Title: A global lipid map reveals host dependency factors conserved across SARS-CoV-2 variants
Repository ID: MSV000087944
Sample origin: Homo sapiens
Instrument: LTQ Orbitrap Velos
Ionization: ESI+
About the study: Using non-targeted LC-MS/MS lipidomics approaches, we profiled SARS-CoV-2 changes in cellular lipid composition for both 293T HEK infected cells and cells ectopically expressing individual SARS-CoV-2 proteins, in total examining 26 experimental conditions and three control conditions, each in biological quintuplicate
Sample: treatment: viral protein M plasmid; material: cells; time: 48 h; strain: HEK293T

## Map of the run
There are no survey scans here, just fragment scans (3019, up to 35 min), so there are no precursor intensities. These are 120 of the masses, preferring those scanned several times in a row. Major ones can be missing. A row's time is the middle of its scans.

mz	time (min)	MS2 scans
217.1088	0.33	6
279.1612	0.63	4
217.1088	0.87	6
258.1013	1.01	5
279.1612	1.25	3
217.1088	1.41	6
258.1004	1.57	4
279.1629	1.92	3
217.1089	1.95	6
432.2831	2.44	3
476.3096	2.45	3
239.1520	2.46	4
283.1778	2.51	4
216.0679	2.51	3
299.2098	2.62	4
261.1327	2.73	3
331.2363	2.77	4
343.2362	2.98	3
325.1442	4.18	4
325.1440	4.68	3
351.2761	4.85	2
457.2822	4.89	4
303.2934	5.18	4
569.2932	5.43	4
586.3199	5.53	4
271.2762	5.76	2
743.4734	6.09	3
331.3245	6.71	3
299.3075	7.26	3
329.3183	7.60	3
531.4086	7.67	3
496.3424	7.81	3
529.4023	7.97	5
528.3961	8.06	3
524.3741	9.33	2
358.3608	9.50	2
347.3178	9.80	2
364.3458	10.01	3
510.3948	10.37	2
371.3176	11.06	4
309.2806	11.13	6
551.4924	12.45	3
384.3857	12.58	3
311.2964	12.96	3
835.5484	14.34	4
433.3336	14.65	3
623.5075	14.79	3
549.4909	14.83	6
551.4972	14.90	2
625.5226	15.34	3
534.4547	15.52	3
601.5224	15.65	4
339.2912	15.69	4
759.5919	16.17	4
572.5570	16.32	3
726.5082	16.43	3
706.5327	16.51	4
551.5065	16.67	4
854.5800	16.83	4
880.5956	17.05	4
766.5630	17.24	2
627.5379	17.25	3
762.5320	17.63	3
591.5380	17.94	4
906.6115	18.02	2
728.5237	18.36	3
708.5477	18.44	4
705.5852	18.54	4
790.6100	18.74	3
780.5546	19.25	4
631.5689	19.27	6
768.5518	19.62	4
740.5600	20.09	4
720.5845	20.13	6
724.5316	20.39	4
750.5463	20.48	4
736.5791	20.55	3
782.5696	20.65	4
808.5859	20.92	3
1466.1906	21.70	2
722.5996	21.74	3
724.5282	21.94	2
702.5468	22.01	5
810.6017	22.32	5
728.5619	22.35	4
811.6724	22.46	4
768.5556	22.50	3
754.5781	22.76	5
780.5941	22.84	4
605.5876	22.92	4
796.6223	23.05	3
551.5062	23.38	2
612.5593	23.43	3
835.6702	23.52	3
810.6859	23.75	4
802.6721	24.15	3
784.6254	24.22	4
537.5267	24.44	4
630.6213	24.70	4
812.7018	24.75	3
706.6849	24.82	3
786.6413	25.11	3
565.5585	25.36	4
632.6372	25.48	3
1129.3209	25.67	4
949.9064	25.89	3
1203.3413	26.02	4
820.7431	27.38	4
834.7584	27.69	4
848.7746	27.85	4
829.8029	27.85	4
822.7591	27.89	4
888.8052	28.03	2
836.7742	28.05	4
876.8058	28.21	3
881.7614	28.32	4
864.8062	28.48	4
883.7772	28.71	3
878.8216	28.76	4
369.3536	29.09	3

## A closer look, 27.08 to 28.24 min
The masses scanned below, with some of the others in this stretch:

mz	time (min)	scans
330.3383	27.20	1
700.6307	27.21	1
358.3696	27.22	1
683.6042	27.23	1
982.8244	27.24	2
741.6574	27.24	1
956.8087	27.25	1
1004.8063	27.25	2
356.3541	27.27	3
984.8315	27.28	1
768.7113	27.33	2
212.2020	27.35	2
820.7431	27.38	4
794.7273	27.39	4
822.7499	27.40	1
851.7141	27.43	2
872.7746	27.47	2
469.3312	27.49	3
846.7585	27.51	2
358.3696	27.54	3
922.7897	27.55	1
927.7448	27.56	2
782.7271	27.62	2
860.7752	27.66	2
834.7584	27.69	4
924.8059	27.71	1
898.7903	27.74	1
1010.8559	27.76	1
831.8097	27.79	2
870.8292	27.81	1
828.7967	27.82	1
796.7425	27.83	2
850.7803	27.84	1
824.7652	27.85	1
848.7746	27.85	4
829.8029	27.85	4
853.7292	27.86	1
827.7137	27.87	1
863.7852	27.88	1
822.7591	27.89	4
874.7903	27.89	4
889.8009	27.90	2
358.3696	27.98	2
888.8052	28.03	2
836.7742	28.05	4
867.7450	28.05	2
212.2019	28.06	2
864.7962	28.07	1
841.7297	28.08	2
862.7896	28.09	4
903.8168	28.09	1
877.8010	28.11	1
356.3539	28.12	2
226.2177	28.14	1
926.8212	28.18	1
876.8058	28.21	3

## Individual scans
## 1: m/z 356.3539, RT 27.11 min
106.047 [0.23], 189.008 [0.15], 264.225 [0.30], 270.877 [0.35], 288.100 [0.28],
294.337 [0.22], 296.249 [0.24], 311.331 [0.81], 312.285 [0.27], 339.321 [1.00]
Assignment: Composition C22H46NO2+; not identified further. Some main peaks are unassigned, so the spectrum may be mixed.

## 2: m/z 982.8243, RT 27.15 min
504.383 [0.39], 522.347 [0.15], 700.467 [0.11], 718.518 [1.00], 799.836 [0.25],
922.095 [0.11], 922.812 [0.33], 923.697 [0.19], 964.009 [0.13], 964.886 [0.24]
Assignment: Composition C58H113NO8P+; not identified further. Another ion of the same compound would help confirm this.

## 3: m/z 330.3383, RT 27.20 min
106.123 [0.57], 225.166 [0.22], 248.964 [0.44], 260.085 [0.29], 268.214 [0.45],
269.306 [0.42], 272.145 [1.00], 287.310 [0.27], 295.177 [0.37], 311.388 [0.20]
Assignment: Tentative composition C20H44NO2+. Some main peaks are unassigned, so the spectrum may be mixed.

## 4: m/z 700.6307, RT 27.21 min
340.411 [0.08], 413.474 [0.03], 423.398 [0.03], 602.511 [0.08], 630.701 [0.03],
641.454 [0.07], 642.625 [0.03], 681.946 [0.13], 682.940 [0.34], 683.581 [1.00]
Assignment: Tentative composition C42H86NO4S+. This scan alone may not settle the call.

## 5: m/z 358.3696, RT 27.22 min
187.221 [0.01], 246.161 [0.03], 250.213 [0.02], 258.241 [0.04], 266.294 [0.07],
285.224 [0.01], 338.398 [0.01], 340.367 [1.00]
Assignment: Composition C22H48NO2+; not identified further.

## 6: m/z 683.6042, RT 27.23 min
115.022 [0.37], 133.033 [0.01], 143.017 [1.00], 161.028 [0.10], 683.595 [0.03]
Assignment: Tentative composition C42H83O4S+.
Fragment ions: 115.022 = C5H7OS+; 143.017 = C6H7O2S+; 161.028 = C6H9O3S+

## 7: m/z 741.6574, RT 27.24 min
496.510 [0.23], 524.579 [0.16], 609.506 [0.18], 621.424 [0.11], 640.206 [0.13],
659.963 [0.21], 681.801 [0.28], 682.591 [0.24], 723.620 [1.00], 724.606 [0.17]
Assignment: Tentative composition C44H89N2O4S+. Another ion of the same compound would help confirm this.

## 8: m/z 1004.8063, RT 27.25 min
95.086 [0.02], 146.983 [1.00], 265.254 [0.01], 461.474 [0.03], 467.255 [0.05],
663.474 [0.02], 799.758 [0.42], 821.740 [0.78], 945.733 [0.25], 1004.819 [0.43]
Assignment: Ion C58H112NNaO8P+, likely [M+Na]+ of C58H112NO8P; structure open. Class: Glycerophospholipids.
Fragment ions: 146.983 = C2H5NaO4P+; 467.255 = C23H41NaO6P+; 945.733 = C55H103NaO8P+ (loss of C3H9N); 1004.819 = C58H112NNaO8P+ (precursor)

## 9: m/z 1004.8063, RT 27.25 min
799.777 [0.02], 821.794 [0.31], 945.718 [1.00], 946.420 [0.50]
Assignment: Composition C58H112NNaO8P+; not identified further. This scan alone may not settle the call.

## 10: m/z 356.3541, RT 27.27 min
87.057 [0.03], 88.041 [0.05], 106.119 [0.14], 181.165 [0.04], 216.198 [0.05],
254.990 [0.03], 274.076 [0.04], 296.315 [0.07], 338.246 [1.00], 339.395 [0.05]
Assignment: Composition C22H46NO2+; not identified further. Some main peaks are unassigned, so the spectrum may be mixed.

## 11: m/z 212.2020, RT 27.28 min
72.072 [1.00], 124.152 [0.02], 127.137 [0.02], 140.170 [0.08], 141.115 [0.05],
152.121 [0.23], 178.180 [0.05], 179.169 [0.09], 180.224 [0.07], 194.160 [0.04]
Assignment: Tentative composition C13H26NO+. Some main peaks are unassigned, so the spectrum may be mixed.

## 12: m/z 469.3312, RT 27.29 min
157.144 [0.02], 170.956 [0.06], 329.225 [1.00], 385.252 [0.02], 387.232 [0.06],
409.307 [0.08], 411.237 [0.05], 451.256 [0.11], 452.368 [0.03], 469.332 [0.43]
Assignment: Tentative composition C28H46NaO4+. This scan alone may not settle the call.

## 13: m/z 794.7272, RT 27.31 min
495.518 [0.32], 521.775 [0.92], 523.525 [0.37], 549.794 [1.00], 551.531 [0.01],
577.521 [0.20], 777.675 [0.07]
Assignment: Tentative composition C49H96NO6+. Some main peaks are unassigned, so the spectrum may be mixed.

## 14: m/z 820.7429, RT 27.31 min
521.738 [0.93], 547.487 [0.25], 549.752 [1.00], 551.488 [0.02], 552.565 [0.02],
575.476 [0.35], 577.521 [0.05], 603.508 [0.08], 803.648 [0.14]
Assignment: Composition C51H98NO6+; not identified further. This scan alone may not settle the call. Some main peaks are unassigned, so the spectrum may be mixed.

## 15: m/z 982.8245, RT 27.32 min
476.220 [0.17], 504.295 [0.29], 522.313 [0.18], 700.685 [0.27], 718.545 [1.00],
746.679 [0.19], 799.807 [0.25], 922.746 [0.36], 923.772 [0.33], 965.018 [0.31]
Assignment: Appears at about the same time as scan 8, and the two masses fit one molecule, C58H112NO8P, as [M+Na]+ there and [M+H]+ here. A weak lead: PC 50:2, C58H112NO8P, [M+H]+. Another ion of the same compound would help confirm this.
Fragment ions: 700.685 = C43H90NO5+; 718.545 = C39H77NO8P+; 799.807 = C51H108O3P+; 922.746 = C55H103O8P+•

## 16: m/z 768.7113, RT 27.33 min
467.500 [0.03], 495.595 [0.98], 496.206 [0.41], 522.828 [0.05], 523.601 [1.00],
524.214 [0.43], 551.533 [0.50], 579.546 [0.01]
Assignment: Tentative composition C47H94NO6+.

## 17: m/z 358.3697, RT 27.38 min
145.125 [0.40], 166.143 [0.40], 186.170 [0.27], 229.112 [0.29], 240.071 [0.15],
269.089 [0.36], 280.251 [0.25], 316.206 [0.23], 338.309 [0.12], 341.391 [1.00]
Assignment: Tentative composition C22H48NO2+. Some main peaks are unassigned, so the spectrum may be mixed.

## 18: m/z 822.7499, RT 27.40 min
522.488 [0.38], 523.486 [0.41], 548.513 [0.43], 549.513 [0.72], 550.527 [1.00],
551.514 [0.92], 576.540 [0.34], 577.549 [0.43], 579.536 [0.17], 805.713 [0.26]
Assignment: Tentative composition C51H98NO6+. The selected precursor is its M+2 isotope peak.

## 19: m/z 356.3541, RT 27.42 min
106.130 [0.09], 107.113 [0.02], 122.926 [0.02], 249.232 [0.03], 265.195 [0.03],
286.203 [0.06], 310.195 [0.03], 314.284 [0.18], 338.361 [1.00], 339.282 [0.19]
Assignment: Composition C22H46NO2+; not identified further. Some main peaks are unassigned, so the spectrum may be mixed.

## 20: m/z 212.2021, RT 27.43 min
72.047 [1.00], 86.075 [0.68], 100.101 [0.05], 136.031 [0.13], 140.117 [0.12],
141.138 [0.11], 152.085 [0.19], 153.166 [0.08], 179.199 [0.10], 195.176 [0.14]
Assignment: Composition C13H26NO+; not identified further. Some main peaks are unassigned, so the spectrum may be mixed.

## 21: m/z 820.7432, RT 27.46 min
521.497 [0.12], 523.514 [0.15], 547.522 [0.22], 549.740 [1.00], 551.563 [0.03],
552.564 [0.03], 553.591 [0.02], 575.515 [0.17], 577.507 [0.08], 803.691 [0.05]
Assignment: Tentative composition C51H98NO6+.

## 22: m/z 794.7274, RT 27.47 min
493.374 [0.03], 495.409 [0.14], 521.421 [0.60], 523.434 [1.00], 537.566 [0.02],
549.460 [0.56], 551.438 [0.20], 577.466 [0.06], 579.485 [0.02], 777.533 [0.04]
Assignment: Tentative composition C49H96NO6+. This scan alone may not settle the call. Some main peaks are unassigned, so the spectrum may be mixed.

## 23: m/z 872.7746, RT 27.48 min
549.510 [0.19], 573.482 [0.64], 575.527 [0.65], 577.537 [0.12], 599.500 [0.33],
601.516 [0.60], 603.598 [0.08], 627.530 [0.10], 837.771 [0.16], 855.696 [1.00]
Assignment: Composition C55H102NO6+; not identified further.

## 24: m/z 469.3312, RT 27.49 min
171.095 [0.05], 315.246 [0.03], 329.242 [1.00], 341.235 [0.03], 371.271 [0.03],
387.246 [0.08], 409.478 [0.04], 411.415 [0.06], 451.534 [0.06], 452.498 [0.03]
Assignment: Tentative composition C28H46NaO4+. This scan alone may not settle the call.

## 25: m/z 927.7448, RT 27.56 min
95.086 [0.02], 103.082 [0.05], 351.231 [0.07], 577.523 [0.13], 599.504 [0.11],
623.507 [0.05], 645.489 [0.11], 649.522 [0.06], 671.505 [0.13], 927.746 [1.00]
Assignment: Tentative composition C59H100NaO6+.
Fragment ions: 95.086 = C7H11+; 351.231 = C22H32NaO2+; 577.523 = C37H69O4+; 599.504 = C37H68NaO4+; 623.507 = C41H67O4+; 671.505 = C43H68NaO4+; 927.746 = C59H100NaO6+ (precursor)

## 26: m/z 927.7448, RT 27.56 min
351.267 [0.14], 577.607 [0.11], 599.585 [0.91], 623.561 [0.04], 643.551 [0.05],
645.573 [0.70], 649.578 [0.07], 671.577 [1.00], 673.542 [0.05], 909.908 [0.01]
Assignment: Composition C59H100NaO6+; not identified further. This scan alone may not settle the call.

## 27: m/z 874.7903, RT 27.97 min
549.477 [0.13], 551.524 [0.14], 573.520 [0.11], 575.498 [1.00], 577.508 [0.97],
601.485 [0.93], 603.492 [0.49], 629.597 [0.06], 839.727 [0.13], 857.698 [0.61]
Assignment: Tentative composition C55H104NO6+.

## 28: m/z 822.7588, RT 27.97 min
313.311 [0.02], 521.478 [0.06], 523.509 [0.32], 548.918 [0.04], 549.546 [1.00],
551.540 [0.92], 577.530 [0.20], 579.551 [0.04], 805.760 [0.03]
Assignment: Tentative composition C51H100NO6+. This scan alone may not settle the call.

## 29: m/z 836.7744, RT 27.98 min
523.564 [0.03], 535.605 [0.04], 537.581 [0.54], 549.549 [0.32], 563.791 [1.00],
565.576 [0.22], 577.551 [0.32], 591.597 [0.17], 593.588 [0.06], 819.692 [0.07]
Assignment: Tentative composition C52H102NO6+.

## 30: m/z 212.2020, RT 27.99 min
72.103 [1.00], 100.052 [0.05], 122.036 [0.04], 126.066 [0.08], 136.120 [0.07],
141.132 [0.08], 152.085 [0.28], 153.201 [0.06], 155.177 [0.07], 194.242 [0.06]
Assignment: Tentative composition C13H26NO+. Some main peaks are unassigned, so the spectrum may be mixed.

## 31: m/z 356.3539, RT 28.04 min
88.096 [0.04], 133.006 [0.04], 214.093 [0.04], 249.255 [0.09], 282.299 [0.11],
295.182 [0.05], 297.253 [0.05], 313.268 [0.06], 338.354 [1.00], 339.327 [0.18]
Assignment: Composition C22H46NO2+; not identified further. Some main peaks are unassigned, so the spectrum may be mixed.

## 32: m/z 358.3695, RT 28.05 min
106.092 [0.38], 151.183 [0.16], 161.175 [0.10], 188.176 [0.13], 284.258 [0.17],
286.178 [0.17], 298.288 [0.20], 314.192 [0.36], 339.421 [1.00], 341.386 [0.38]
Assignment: Tentative composition C22H48NO2+.

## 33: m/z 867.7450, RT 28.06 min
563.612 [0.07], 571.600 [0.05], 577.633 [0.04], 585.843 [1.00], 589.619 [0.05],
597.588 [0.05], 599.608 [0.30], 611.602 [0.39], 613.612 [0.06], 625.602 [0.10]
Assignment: Composition C54H100NaO6+; not identified further. This scan alone may not settle the call.

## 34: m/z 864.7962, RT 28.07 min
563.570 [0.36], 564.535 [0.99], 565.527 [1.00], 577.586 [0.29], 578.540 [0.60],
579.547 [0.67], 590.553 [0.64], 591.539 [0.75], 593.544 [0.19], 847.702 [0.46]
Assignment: Tentative composition C54H104NO6+. The selected precursor is its M+2 isotope peak.

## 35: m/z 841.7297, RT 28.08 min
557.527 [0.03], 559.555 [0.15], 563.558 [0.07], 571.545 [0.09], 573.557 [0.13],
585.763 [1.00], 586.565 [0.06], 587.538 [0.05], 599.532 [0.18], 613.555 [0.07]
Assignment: Composition C52H98NaO6+; not identified further. This scan alone may not settle the call. Some main peaks are unassigned, so the spectrum may be mixed.

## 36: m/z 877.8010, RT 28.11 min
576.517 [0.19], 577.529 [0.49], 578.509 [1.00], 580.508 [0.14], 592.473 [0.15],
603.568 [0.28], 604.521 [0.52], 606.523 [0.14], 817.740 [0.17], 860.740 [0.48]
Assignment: Tentative composition C54H105N2O6+.

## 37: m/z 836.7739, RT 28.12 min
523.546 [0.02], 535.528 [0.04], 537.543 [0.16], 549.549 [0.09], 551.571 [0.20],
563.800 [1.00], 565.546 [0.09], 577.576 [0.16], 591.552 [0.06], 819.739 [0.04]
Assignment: Tentative composition C52H102NO6+. This scan alone may not settle the call. Some main peaks are unassigned, so the spectrum may be mixed.

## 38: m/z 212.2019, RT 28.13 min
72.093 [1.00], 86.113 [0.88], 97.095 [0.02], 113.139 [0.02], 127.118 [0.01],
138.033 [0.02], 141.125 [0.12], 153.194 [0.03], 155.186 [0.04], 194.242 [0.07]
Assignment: Tentative composition C13H26NO+. Some main peaks are unassigned, so the spectrum may be mixed.

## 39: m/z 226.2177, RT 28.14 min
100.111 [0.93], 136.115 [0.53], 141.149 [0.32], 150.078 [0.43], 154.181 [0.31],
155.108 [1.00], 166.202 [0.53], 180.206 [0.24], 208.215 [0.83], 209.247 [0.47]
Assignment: Tentative composition C14H28NO+. This scan alone may not settle the call. Some main peaks are unassigned, so the spectrum may be mixed.

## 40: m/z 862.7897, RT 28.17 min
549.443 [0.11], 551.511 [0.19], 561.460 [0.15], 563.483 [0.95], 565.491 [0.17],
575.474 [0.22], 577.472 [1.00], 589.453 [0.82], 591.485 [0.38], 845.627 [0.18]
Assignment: Tentative composition C54H104NO6+. Some main peaks are unassigned, so the spectrum may be mixed.

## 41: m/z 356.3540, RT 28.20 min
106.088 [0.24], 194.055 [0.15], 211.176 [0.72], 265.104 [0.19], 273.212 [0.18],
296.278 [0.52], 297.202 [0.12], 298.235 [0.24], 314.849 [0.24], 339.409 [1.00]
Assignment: Tentative composition C22H46NO2+.

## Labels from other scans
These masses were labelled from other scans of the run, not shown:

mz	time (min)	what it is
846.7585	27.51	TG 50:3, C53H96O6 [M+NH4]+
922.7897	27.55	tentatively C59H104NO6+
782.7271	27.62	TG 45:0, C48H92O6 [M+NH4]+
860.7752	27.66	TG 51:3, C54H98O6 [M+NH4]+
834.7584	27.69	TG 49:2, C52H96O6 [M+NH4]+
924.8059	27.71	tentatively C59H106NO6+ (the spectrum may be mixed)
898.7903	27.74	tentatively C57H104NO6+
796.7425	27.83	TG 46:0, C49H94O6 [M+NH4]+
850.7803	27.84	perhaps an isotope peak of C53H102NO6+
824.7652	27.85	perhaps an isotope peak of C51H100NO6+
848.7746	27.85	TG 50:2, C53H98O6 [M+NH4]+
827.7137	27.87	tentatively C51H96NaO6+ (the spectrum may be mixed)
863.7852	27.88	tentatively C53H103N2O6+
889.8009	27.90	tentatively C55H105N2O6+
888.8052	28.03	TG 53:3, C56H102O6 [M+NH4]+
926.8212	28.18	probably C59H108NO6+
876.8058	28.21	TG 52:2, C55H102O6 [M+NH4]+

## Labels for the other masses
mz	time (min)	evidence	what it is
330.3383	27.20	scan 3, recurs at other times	tentatively C20H44NO2+ (the spectrum may be mixed) (perhaps background, or a peak's tail)
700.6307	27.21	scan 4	tentatively C42H86NO4S+
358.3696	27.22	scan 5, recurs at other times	probably C22H48NO2+ (perhaps background, or a peak's tail)
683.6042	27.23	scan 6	tentatively C42H83O4S+
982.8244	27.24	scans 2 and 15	tentatively PC 50:2, C58H112NO8P [M+H]+
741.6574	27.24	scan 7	tentatively C44H89N2O4S+
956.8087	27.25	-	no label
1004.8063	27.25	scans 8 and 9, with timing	probably [M+Na]+ of the molecule that gives 982.8244 (tentatively PC 50:2)
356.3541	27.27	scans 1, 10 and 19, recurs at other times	probably C22H46NO2+ (the spectrum may be mixed) (perhaps background, or a peak's tail)
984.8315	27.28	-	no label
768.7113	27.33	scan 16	tentatively C47H94NO6+
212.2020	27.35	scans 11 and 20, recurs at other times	tentatively C13H26NO+ (the spectrum may be mixed) (perhaps background, or a peak's tail)
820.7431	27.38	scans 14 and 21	probably C51H98NO6+ (the spectrum may be mixed)
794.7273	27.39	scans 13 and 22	tentatively C49H96NO6+ (the spectrum may be mixed)
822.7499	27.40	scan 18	perhaps an isotope peak of C51H98NO6+
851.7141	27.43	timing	probably [M+Na]+ of the molecule that gives 846.7585 (TG 50:3)
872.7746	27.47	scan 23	probably C55H102NO6+
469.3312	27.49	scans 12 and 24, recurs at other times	tentatively C28H46NaO4+ (perhaps background, or a peak's tail)
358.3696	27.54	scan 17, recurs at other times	tentatively C22H48NO2+ (the spectrum may be mixed) (perhaps background, or a peak's tail)
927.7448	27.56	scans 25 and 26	tentatively C59H100NaO6+
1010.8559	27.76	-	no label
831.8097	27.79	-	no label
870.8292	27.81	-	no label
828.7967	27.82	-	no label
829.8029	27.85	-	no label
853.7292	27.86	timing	probably [M+Na]+ of the molecule that gives 848.7746 (TG 50:2)
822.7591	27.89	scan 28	tentatively C51H100NO6+
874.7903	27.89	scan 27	tentatively C55H104NO6+
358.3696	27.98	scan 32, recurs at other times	tentatively C22H48NO2+ (perhaps background, or a peak's tail)
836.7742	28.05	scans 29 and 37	tentatively C52H102NO6+
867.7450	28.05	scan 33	probably C54H100NaO6+
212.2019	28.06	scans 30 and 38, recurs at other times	tentatively C13H26NO+ (the spectrum may be mixed) (perhaps background, or a peak's tail)
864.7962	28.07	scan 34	perhaps an isotope peak of C54H104NO6+
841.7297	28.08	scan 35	probably C52H98NaO6+ (the spectrum may be mixed)
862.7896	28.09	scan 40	tentatively C54H104NO6+ (the spectrum may be mixed)
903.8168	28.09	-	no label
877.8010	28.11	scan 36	tentatively C54H105N2O6+
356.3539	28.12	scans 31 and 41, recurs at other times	probably C22H46NO2+ (the spectrum may be mixed) (perhaps background, or a peak's tail)
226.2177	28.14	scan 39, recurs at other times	tentatively C14H28NO+ (the spectrum may be mixed) (perhaps background, or a peak's tail)

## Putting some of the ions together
- At 27.24 min, 2 masses probably come from one molecule, tentatively PC 50:2 (C58H112NO8P): 982.8244 [M+H]+ and 1004.8063 [M+Na]+.
- At 27.51 min, 2 masses probably come from one molecule, TG 50:3 (C53H96O6): 846.7585 [M+NH4]+ and 851.7141 [M+Na]+.
- At 27.85 min, 2 masses probably come from one molecule, TG 50:2 (C53H98O6): 848.7746 [M+NH4]+ and 853.7292 [M+Na]+.